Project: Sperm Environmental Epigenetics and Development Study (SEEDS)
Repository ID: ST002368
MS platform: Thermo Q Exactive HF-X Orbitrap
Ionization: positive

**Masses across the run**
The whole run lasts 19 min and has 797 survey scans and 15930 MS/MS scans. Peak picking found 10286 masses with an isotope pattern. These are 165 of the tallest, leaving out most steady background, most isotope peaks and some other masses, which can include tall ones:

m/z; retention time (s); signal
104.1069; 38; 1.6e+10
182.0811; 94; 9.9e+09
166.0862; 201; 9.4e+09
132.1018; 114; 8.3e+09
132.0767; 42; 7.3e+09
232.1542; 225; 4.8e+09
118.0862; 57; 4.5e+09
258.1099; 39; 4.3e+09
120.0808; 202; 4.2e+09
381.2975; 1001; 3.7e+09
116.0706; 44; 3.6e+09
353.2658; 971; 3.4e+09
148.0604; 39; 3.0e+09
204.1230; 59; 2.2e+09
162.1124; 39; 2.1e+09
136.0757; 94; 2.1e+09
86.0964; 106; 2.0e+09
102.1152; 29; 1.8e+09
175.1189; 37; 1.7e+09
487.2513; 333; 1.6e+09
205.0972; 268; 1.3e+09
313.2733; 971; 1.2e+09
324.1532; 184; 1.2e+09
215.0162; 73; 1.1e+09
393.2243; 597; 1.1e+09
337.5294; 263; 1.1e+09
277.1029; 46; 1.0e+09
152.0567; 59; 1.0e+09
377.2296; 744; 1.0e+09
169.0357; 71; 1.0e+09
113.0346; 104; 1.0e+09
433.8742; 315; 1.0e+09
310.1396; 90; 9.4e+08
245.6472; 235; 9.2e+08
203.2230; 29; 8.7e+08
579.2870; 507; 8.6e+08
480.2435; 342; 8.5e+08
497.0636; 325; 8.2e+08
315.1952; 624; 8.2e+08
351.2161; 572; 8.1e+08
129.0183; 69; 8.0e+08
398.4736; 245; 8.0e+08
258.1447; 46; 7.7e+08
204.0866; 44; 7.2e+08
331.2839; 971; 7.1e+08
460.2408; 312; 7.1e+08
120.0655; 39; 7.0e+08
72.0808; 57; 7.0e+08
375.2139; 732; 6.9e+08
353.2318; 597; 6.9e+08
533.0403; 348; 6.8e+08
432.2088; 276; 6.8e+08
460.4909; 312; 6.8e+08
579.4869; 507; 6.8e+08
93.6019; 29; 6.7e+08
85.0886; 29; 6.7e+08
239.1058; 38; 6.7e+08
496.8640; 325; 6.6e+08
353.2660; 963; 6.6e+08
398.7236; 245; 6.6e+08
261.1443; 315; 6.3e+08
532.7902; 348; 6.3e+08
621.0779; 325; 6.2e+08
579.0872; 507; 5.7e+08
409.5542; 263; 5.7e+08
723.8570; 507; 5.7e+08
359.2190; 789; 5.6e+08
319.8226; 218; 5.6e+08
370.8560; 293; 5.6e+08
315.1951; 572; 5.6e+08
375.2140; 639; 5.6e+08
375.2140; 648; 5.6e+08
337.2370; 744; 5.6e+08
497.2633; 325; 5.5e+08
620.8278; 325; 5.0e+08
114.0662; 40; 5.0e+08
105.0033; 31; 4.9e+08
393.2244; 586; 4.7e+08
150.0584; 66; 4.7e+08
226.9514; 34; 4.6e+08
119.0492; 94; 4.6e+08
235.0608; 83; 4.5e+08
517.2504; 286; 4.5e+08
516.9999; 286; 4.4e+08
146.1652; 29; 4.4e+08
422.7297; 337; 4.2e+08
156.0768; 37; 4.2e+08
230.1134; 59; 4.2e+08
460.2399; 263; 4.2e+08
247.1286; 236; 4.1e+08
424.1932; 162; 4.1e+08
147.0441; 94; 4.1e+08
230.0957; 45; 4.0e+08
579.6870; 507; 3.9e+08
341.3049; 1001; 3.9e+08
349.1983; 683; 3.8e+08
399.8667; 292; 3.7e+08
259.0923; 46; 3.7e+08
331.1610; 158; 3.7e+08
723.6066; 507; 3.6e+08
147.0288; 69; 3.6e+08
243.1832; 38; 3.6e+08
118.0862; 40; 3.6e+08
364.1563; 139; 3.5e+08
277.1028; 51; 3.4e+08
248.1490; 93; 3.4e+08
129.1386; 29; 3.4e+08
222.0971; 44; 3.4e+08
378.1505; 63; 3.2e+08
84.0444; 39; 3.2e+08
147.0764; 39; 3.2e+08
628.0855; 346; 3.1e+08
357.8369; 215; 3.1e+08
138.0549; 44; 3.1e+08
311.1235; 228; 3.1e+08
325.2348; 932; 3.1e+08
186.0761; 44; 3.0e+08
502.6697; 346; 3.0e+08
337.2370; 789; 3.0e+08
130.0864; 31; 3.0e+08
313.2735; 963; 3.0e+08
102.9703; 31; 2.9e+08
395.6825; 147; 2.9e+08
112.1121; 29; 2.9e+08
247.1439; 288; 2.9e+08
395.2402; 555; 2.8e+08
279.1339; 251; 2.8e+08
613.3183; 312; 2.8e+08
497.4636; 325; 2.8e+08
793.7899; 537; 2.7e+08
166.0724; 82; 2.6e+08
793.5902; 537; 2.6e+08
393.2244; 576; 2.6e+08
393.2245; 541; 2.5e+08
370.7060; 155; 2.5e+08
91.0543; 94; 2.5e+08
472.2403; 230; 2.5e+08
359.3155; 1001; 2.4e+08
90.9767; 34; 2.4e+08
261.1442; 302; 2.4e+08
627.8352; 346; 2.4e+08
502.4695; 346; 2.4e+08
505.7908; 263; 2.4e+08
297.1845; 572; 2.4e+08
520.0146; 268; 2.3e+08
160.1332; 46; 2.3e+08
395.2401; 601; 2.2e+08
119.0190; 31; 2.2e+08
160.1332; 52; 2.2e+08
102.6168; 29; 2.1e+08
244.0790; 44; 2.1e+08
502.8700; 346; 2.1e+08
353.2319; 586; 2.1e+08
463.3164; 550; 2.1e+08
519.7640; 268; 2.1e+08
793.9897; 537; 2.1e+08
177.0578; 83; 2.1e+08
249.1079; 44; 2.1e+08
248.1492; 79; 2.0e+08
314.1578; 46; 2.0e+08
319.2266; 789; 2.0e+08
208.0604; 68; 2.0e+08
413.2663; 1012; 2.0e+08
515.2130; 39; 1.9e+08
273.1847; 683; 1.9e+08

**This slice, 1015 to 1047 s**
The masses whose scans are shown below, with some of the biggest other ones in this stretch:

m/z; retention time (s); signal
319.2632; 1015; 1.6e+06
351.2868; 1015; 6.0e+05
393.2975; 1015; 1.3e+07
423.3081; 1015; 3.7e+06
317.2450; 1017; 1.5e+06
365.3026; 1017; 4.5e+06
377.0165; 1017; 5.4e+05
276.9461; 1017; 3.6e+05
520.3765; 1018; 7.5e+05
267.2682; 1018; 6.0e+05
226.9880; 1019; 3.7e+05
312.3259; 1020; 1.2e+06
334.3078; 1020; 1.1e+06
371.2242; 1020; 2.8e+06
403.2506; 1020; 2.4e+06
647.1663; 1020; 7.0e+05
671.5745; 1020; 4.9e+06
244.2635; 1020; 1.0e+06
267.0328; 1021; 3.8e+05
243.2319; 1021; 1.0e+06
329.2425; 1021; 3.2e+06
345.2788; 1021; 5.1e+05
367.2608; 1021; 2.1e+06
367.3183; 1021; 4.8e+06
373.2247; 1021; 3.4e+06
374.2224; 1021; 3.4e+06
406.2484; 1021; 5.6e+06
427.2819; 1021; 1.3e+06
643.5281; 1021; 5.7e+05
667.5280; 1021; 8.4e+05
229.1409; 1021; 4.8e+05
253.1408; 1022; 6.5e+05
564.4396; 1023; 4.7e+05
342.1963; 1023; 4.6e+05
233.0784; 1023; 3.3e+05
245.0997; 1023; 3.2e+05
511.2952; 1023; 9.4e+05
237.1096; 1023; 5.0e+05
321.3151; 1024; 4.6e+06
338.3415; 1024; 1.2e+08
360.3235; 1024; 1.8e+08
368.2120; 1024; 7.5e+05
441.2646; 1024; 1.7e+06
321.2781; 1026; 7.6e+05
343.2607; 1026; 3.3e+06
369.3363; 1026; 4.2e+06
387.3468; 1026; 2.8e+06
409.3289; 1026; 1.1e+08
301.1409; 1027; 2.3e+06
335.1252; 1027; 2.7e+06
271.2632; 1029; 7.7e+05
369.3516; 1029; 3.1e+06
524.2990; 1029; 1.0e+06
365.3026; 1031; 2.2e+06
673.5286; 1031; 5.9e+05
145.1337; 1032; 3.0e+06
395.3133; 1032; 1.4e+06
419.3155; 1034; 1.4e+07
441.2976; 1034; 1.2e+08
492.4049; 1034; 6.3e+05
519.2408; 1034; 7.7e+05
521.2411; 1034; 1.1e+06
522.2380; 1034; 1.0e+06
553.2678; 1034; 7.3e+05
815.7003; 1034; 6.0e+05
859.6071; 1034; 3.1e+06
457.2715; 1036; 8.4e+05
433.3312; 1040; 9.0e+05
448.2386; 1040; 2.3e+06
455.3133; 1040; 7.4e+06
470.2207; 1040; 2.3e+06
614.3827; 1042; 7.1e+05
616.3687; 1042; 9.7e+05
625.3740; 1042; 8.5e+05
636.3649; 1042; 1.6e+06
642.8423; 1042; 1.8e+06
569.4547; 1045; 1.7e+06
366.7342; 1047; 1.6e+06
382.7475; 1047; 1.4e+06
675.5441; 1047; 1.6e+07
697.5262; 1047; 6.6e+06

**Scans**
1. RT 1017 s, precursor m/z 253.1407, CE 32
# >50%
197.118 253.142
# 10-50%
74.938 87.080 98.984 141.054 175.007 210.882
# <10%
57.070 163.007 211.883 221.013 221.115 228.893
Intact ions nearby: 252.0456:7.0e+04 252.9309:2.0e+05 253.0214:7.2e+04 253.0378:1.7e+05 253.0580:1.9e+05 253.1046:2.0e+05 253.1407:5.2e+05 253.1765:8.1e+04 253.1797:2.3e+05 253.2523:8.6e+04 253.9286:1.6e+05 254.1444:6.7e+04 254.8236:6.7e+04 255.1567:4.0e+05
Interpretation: Best ion formula, uncertain: C12H22NaO4+. Estimated probability 0.64. The spectrum may be mixed.
Possible structures for C12H22O4 [M+Na]+ (probability):
Dodecanedioic acid, O=C(O)CCCCCCCCCCC(=O)O (0.39)
not listed (0.61)
Assigned peaks:
253.142 = C12H22NaO4+ precursor
221.115 = C11H18NaO3+ (CH4O lost)
197.118 = C11H17O3+
141.054 = C7H9O3+
87.080 = C5H11O+ (C7H11NaO3 lost)
57.070 = C4H9+ (C8H13NaO4 lost)

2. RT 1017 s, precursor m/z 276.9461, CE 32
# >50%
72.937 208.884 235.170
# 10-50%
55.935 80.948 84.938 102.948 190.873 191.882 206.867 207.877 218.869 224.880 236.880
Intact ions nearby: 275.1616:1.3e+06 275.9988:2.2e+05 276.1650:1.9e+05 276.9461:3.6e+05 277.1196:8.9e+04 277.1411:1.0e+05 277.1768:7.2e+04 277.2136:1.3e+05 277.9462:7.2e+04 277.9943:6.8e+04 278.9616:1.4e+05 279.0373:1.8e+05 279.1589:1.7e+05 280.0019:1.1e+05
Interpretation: Reads as inorganic or metal-containing ion. Estimated probability 0.80. The spectrum may be mixed.

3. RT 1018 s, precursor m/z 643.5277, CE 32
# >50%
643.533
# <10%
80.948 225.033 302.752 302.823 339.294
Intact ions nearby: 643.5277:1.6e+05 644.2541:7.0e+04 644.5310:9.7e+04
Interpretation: Reads as inorganic or metal-containing ion. Estimated probability 0.65.

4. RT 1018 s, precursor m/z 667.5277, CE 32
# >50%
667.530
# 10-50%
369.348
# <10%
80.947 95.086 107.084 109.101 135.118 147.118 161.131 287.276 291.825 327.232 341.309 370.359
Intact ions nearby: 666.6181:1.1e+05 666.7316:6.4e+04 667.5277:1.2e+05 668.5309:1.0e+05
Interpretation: Best ion formula, uncertain: C41H72NaO5+.
Assigned peaks:
667.530 = C41H72NaO5+ precursor
370.359 = C27H46+•
327.232 = C22H31O2+
147.118 = C11H15+
109.101 = C8H13+
95.086 = C7H11+

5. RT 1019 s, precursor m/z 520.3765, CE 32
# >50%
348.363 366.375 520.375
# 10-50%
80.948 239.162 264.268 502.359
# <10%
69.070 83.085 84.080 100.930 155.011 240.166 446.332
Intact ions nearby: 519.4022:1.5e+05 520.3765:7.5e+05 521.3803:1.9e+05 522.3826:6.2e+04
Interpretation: Likely the lipid LPC O-19:2 (C27H54NO6P, [M+H]+). Estimated probability 0.78.
Assigned peaks:
520.375 = C27H55NO6P+ precursor
366.375 = C24H48NO+ (C3H7O5P lost)
348.363 = C24H46N+ (C3H9O6P lost)
264.268 = C18H34N+
155.011 = C3H8O5P+
84.080 = C5H10N+
83.085 = C6H11+
69.070 = C5H9+

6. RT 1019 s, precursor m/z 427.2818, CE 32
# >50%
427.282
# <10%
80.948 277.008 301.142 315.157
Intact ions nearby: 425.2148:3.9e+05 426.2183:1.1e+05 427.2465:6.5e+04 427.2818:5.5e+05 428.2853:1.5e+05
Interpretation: Best ion formula, uncertain: C25H40NaO4+. Estimated probability 0.51. Likely class: Benzene and substituted derivatives.
Possible structures for C25H40O4 [M+Na]+ (probability):
1-O-nonyl 2-O-octan-3-yl benzene-1,2-dicarboxylate, CCCCCCCCCOC(=O)c1ccccc1C(=O)OC(CC)CCCCC (0.08)
2-O-nonan-2-yl 1-O-octyl benzene-1,2-dicarboxylate, CCCCCCCCOC(=O)c1ccccc1C(=O)OC(C)CCCCCCC (0.03)
CC(C)CCCCCCOC(=O)c1ccccc1C(=O)OCCCCCC(C)C (0.03)
not listed (0.86)
Assigned peaks:
427.282 = C25H40NaO4+ precursor
315.157 = C17H24NaO4+ (C8H16 lost)
301.142 = C16H22NaO4+ (C9H18 lost)

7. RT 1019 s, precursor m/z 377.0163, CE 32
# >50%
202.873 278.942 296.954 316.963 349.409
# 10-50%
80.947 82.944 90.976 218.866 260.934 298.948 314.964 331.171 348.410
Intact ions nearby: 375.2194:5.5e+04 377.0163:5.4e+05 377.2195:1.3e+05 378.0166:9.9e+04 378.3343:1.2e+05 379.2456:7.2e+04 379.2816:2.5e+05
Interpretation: Reads as inorganic or metal-containing ion. Estimated probability 0.80.

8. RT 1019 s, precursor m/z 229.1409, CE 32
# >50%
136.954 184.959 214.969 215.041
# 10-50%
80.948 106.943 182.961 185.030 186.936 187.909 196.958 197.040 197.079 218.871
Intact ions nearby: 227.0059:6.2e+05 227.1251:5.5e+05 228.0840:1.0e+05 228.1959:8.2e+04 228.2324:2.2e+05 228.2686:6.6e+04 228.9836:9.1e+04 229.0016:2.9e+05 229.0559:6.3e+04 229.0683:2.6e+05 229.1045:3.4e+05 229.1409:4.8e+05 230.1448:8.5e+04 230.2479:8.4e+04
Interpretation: Reads as inorganic or metal-containing ion. Estimated probability 0.80. The spectrum may be mixed.

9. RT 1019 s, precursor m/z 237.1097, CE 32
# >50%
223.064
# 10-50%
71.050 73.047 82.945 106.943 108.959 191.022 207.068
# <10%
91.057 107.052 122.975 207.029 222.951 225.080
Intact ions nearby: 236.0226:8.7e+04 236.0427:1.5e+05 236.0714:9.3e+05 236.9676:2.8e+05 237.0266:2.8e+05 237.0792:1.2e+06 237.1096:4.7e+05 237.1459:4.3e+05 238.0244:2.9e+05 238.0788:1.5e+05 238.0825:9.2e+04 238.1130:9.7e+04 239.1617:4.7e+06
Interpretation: Reads as siloxane background ion. Estimated probability 0.95. The spectrum may be mixed.

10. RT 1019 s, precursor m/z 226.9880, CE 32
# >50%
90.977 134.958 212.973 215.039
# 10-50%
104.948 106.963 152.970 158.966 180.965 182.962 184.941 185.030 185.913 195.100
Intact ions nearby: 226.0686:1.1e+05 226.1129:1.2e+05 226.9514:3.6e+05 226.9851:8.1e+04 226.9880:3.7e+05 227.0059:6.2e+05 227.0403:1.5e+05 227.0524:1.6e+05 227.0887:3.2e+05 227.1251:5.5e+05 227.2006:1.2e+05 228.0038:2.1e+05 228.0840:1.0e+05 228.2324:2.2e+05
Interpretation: Reads as inorganic or metal-containing ion. Estimated probability 0.80. The spectrum may be mixed.

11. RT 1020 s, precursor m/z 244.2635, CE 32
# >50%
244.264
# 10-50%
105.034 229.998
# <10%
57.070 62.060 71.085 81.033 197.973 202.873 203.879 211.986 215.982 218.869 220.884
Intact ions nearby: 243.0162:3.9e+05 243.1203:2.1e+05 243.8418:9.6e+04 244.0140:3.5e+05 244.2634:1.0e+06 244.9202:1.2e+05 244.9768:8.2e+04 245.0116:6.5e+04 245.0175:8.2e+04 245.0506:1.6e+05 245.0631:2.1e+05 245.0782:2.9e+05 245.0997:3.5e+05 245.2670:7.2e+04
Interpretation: C15H34NO+; most likely C15H33NO as [M+H]+. No structure assigned.

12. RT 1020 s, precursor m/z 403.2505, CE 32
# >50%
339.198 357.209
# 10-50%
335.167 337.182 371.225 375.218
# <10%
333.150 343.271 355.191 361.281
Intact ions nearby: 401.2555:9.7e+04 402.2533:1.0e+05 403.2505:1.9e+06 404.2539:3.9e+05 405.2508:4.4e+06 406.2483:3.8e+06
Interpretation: Neutral losses: CH4O to 371.225, C2H6O to 357.209.

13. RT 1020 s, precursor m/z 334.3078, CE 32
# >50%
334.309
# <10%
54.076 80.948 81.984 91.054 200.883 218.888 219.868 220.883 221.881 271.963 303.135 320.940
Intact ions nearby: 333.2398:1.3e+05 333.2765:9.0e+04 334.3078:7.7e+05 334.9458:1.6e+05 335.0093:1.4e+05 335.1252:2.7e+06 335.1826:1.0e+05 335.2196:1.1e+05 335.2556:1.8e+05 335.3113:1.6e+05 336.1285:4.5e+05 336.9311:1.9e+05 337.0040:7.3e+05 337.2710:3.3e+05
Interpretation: Composition C20H41NNaO+; not identified further. This ion alone may not settle the call.

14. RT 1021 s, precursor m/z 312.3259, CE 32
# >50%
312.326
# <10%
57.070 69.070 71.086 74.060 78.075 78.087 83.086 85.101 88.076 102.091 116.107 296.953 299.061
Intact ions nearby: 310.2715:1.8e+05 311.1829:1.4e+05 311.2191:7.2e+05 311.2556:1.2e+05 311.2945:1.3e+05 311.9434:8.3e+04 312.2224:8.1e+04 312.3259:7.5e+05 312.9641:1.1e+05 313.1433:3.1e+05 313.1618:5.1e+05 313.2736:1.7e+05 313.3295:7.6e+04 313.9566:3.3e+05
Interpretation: Tentatively Icosanamide, CCCCCCCCCCCCCCCCCCCC(N)=O or a related isomer (C20H41NO, [M+H]+). Estimated probability 0.52. Likely class: Fatty Acyls.
Possible structures for C20H41NO [M+H]+ (probability):
Icosanamide, CCCCCCCCCCCCCCCCCCCC(N)=O (0.35)
not listed (0.65)
Assigned peaks:
312.326 = C20H42NO+ precursor
116.107 = C6H14NO+ (C14H28 lost)
102.091 = C5H12NO+
88.076 = C4H10NO+
85.101 = C6H13+
83.086 = C6H11+
74.060 = C3H8NO+
71.086 = C5H11+
69.070 = C5H9+
57.070 = C4H9+

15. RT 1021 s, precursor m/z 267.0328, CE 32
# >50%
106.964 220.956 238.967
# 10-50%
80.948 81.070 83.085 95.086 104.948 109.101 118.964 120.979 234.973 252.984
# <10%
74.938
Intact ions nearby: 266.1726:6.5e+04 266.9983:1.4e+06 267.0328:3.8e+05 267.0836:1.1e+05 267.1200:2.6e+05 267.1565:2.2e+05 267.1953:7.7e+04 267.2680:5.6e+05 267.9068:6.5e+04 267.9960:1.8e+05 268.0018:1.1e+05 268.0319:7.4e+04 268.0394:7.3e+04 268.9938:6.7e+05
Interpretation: Reads as inorganic or metal-containing ion. Estimated probability 0.80. The spectrum may be mixed.

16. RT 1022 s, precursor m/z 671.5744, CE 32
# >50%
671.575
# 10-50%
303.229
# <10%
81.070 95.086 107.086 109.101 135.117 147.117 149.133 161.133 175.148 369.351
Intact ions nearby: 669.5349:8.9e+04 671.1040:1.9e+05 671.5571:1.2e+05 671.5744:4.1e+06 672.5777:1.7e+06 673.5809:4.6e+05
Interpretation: Tentatively the lipid CE 18:2 (C45H76O2, [M+Na]+). Estimated probability 0.57.
Assigned peaks:
671.575 = C45H76NaO2+ precursor
369.351 = C27H45+
303.229 = C18H32NaO2+
161.133 = C12H17+
149.133 = C11H17+
147.117 = C11H15+
135.117 = C10H15+
109.101 = C8H13+
95.086 = C7H11+

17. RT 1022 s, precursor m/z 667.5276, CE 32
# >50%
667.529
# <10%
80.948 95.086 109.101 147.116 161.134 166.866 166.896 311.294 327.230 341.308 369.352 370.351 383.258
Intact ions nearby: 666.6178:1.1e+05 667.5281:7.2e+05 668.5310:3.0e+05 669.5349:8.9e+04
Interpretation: Best ion formula, uncertain: C41H72NaO5+.
Assigned peaks:
667.529 = C41H72NaO5+ precursor
369.352 = C27H45+
327.230 = C20H32NaO2+
311.294 = C20H39O2+
147.116 = C11H15+
109.101 = C8H13+
95.086 = C7H11+

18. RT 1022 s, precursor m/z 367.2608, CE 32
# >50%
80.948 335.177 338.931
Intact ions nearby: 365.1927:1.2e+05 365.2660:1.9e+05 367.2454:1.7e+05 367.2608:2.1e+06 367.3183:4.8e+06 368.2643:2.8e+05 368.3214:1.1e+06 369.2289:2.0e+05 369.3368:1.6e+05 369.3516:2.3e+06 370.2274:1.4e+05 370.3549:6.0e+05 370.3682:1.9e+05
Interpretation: Composition C23H36NaO2+; not identified further. This ion alone may not settle the call. The spectrum may be mixed.

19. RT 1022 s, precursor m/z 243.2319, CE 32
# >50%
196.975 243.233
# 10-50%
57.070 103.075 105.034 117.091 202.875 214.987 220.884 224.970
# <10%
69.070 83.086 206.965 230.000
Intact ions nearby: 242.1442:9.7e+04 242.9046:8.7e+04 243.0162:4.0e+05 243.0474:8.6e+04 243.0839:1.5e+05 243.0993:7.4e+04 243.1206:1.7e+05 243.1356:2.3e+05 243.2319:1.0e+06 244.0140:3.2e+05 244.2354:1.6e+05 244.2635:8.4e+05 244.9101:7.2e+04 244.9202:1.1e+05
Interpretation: C15H31O2+; most likely C15H30O2 as [M+H]+. No structure assigned. The spectrum may be mixed.

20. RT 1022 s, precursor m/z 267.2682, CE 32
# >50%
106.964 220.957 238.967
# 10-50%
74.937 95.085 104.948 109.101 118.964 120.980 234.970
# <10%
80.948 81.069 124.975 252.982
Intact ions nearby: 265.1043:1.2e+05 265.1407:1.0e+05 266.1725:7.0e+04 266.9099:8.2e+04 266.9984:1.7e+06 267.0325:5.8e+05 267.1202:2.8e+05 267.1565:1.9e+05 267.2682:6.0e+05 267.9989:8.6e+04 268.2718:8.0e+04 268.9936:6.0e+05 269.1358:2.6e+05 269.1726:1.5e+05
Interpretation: Best ion formula, uncertain: C18H35O+. Much of the strong signal is not assigned to this ion. The spectrum may be mixed.

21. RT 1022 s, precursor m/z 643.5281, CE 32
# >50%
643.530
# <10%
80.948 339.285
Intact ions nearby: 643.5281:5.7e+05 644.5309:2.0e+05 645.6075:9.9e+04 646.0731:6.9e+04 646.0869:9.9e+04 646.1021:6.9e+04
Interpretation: Best ion formula, uncertain: C39H72NaO5+. This scan alone may not settle the call.

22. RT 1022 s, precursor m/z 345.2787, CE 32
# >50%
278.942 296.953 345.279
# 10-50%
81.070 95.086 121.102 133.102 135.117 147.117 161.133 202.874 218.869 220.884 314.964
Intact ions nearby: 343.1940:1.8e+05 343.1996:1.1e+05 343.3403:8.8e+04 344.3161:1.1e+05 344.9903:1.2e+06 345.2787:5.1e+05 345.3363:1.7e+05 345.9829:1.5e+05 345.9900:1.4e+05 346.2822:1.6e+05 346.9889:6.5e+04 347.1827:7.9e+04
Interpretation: Composition C23H37O2+; not identified further. This scan alone may not settle the call. Much of the strong signal is not assigned to this ion. The spectrum may be mixed.

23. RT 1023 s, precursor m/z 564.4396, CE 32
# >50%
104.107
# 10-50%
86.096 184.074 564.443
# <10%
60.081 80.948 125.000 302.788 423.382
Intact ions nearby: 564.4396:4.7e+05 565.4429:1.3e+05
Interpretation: C30H63NO6P+; most likely C30H62NO6P as [M+H]+. No structure assigned. Estimated probability 0.94. Likely class: Glycerophospholipids.
Assigned peaks:
564.443 = C30H63NO6P+ precursor
184.074 = C5H15NO4P+
125.000 = C2H6O4P+
104.107 = C5H14NO+
86.096 = C5H12N+

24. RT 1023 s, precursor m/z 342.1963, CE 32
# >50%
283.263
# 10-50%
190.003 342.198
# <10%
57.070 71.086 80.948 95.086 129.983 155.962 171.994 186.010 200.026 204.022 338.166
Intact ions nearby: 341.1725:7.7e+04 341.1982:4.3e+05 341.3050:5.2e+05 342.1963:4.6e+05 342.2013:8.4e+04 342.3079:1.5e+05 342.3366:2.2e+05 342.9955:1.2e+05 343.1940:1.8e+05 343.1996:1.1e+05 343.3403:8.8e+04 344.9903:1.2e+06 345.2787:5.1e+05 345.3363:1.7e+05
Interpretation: By mass alone: 71.086 C5H11+, 57.070 C4H9+.

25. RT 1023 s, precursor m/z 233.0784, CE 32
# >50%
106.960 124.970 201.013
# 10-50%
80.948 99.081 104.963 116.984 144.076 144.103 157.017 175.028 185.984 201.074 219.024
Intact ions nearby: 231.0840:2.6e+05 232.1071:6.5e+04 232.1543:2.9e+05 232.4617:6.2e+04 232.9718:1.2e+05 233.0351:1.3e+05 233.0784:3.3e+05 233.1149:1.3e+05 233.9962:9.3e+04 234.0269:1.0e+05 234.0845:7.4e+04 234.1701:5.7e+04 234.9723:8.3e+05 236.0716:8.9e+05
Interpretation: No confident match or formula. The spectrum may be mixed.

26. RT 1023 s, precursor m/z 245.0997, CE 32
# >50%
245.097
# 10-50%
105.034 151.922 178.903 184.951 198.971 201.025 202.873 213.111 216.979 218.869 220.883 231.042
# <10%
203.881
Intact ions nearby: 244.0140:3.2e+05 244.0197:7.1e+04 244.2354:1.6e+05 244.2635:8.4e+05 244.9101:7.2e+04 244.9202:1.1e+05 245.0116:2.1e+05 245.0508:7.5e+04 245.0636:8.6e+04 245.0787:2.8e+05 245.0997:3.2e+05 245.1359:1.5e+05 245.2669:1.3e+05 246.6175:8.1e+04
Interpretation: Unassigned. The spectrum may be mixed.

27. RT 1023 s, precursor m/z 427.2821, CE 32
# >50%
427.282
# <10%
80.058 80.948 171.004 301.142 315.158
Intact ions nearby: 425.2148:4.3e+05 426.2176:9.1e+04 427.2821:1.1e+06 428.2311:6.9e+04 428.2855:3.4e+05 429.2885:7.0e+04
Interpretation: C25H40NaO4+; most likely C25H40O4 as [M+Na]+. No structure assigned. Estimated probability 0.91. Likely class: Benzene and substituted derivatives.
Possible structures for C25H40O4 [M+Na]+ (probability):
2-O-nonyl 1-O-octyl benzene-1,2-dicarboxylate, CCCCCCCCCOC(=O)c1ccccc1C(=O)OCCCCCCCC (0.08)
CC(C)CCCCCCOC(=O)c1ccccc1C(=O)OCCCCCC(C)C (0.07)
2-O-(7-methyloctyl) 1-O-octyl benzene-1,2-dicarboxylate, CCCCCCCCOC(=O)c1ccccc1C(=O)OCCCCCCC(C)C (0.03)
not listed (0.82)
Assigned peaks:
427.282 = C25H40NaO4+ precursor
315.158 = C17H24NaO4+ (C8H16 lost)
301.142 = C16H22NaO4+ (C9H18 lost)

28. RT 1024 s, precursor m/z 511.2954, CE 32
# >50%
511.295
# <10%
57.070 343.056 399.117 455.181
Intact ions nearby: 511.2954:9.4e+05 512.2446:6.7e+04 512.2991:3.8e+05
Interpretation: Composition C29H45NaO4P+; not identified further. This ion alone may not settle the call.

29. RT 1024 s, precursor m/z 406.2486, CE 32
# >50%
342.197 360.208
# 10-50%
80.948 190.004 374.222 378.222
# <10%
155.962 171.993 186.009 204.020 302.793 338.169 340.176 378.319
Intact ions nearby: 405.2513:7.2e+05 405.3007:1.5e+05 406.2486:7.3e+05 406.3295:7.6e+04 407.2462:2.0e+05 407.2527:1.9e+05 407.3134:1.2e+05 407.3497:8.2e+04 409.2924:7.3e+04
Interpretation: Neutral losses: CH4O to 374.222, C2H6O to 360.208.

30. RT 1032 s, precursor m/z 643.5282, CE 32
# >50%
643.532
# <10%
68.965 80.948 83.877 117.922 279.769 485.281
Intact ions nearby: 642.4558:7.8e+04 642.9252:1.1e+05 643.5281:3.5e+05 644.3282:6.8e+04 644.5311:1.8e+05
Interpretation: Reads as inorganic or metal-containing ion. Estimated probability 0.65.

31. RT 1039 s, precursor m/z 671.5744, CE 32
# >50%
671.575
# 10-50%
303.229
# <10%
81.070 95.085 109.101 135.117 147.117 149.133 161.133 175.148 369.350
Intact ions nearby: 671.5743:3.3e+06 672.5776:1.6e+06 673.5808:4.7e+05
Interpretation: Tentatively the lipid CE 18:2 (C45H76O2, [M+Na]+). Estimated probability 0.57.
Assigned peaks:
671.575 = C45H76NaO2+ precursor
303.229 = C18H32NaO2+
161.133 = C12H17+
149.133 = C11H17+
147.117 = C11H15+
135.117 = C10H15+
109.101 = C8H13+
95.085 = C7H11+

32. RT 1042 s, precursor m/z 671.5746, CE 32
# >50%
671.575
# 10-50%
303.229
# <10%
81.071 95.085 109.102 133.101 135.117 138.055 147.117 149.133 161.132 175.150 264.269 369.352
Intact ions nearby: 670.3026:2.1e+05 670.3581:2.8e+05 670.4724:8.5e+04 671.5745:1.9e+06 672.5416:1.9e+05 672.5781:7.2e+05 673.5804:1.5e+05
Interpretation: Tentatively the lipid CE 18:2 (C45H76O2, [M+Na]+). Estimated probability 0.55.
Assigned peaks:
671.575 = C45H76NaO2+ precursor
369.352 = C27H45+
303.229 = C18H32NaO2+
161.132 = C12H17+
149.133 = C11H17+
147.117 = C11H15+
135.117 = C10H15+
109.102 = C8H13+
95.085 = C7H11+
81.071 = C6H9+

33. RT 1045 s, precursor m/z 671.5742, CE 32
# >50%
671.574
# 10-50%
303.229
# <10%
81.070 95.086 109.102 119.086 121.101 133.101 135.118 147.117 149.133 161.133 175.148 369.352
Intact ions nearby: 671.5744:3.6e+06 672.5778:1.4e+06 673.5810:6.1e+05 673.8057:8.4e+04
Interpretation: Tentatively the lipid CE 18:2 (C45H76O2, [M+Na]+). Estimated probability 0.57.
Assigned peaks:
671.574 = C45H76NaO2+ precursor
369.352 = C27H45+
303.229 = C18H32NaO2+
175.148 = C13H19+
161.133 = C12H17+
149.133 = C11H17+
147.117 = C11H15+
109.102 = C8H13+
95.086 = C7H11+

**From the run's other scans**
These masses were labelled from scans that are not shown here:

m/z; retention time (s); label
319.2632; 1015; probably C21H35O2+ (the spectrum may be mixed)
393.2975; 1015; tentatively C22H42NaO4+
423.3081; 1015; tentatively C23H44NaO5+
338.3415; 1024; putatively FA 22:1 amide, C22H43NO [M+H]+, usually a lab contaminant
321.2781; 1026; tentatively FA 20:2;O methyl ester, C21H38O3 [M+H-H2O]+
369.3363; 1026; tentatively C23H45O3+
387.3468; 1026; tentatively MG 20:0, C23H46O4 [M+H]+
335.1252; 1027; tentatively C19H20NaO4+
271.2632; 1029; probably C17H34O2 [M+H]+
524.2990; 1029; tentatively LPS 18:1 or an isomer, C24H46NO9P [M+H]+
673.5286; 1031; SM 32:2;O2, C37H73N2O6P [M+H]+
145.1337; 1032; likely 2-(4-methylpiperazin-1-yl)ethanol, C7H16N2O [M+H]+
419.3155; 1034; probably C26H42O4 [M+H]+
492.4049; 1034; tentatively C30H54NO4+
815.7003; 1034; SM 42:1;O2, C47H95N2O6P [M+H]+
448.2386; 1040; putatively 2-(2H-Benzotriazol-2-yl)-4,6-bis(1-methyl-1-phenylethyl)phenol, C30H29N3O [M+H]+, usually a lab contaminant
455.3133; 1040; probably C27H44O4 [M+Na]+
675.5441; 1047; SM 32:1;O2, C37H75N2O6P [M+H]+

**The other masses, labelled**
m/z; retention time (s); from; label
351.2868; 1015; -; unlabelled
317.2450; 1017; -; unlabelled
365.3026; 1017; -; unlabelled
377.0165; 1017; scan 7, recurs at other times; probably an inorganic or metal-containing ion (perhaps background, or a peak's tail)
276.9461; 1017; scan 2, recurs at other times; probably an inorganic or metal-containing ion (perhaps background, or a peak's tail)
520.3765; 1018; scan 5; likely LPC O-19:2, C27H54NO6P [M+H]+
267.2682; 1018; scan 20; tentatively C18H35O+ (the spectrum may be mixed)
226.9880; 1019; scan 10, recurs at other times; probably an inorganic or metal-containing ion (perhaps background, or a peak's tail)
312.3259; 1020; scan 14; tentatively Icosanamide or an isomer, C20H41NO [M+H]+
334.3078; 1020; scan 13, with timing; probably [M+Na]+ of the molecule that gives 312.3259 (tentatively Icosanamide or an isomer)
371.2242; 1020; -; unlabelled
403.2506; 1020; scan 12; unlabelled
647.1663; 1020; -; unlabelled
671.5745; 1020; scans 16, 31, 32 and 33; tentatively CE 18:2, C45H76O2 [M+Na]+
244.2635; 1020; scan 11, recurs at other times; probably C15H33NO [M+H]+ (perhaps background, or a peak's tail)
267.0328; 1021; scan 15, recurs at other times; probably an inorganic or metal-containing ion (perhaps background, or a peak's tail)
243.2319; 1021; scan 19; probably C15H30O2 [M+H]+ (the spectrum may be mixed)
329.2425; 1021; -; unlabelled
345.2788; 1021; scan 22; probably C23H37O2+ (the spectrum may be mixed)
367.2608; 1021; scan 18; probably C23H36NaO2+ (the spectrum may be mixed)
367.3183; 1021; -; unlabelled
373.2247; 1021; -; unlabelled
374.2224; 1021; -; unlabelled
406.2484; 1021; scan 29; unlabelled
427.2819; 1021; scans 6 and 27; probably C25H40O4 [M+Na]+
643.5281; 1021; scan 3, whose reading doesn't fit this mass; unlabelled
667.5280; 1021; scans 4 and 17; tentatively C41H72NaO5+
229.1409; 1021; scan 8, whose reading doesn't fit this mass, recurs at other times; unlabelled (perhaps background, or a peak's tail)
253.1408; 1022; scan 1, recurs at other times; tentatively C12H22NaO4+ (the spectrum may be mixed) (perhaps background, or a peak's tail)
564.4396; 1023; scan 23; probably C30H62NO6P [M+H]+
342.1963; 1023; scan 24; unlabelled
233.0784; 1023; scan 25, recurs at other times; unlabelled (perhaps background, or a peak's tail)
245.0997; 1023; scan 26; unlabelled
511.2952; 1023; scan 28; probably C29H45NaO4P+
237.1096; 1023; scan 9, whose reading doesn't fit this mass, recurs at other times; unlabelled (perhaps background, or a peak's tail)
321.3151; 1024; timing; probably [M+H-NH3]+ of the molecule that gives 338.3415 (putatively FA 22:1 amide), usually a lab contaminant
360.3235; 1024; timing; probably [M+Na]+ of the molecule that gives 338.3415 (putatively FA 22:1 amide), usually a lab contaminant
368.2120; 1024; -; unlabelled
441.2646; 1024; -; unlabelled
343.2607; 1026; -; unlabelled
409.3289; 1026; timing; probably [M+Na]+ of the molecule that gives 387.3468 (tentatively MG 20:0)
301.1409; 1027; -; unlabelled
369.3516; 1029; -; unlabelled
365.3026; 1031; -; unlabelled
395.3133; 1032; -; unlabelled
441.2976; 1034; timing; probably [M+Na]+ of the molecule that gives 419.3155 (C26H42O4)
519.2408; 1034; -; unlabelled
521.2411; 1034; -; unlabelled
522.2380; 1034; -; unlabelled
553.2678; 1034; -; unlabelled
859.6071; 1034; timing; probably [2M+Na]+ of the molecule that gives 419.3155 (C26H42O4)
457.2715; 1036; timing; probably [M+K]+ of the molecule that gives 419.3155 (C26H42O4)
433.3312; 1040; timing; probably [M+H]+ of the molecule that gives 455.3133 (C27H44O4)
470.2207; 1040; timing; probably [M+Na]+ of the molecule that gives 448.2386 (C30H29N3O), usually a lab contaminant
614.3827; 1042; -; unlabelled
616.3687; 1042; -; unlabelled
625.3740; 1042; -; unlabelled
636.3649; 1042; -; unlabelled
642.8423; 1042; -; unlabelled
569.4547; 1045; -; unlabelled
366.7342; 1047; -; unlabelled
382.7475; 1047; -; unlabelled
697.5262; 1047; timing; probably [M+Na]+ of the molecule that gives 675.5441 (SM 32:1;O2)

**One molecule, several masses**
- At 1020 s, 2 masses probably come from one molecule, tentatively Icosanamide or an isomer (C20H41NO): 312.3259 [M+H]+ and 334.3078 [M+Na]+.
- At 1024 s, 3 masses probably come from one molecule, putatively FA 22:1 amide (C22H43NO), usually a lab contaminant: 338.3415 [M+H]+, 360.3235 [M+Na]+ and 321.3151 [M+H-NH3]+.
- At 1026 s, 2 masses probably come from one molecule, tentatively MG 20:0 (C23H46O4): 387.3468 [M+H]+ and 409.3289 [M+Na]+.
- At 1034 s, 4 masses probably come from one molecule, C26H42O4: 419.3155 [M+H]+, 441.2976 [M+Na]+, 457.2715 [M+K]+ and 859.6071 [2M+Na]+.
- At 1040 s, 2 masses probably come from one molecule, putatively 2-(2H-Benzotriazol-2-yl)-4,6-bis(1-methyl-1-phenylethyl)phenol (C30H29N3O), usually a lab contaminant: 448.2386 [M+H]+ and 470.2207 [M+Na]+.
- At 1040 s, 2 masses probably come from one molecule, C27H44O4: 455.3133 [M+Na]+ and 433.3312 [M+H]+.
- At 1047 s, 2 masses probably come from one molecule, SM 32:1;O2 (C37H75N2O6P): 675.5441 [M+H]+ and 697.5262 [M+Na]+.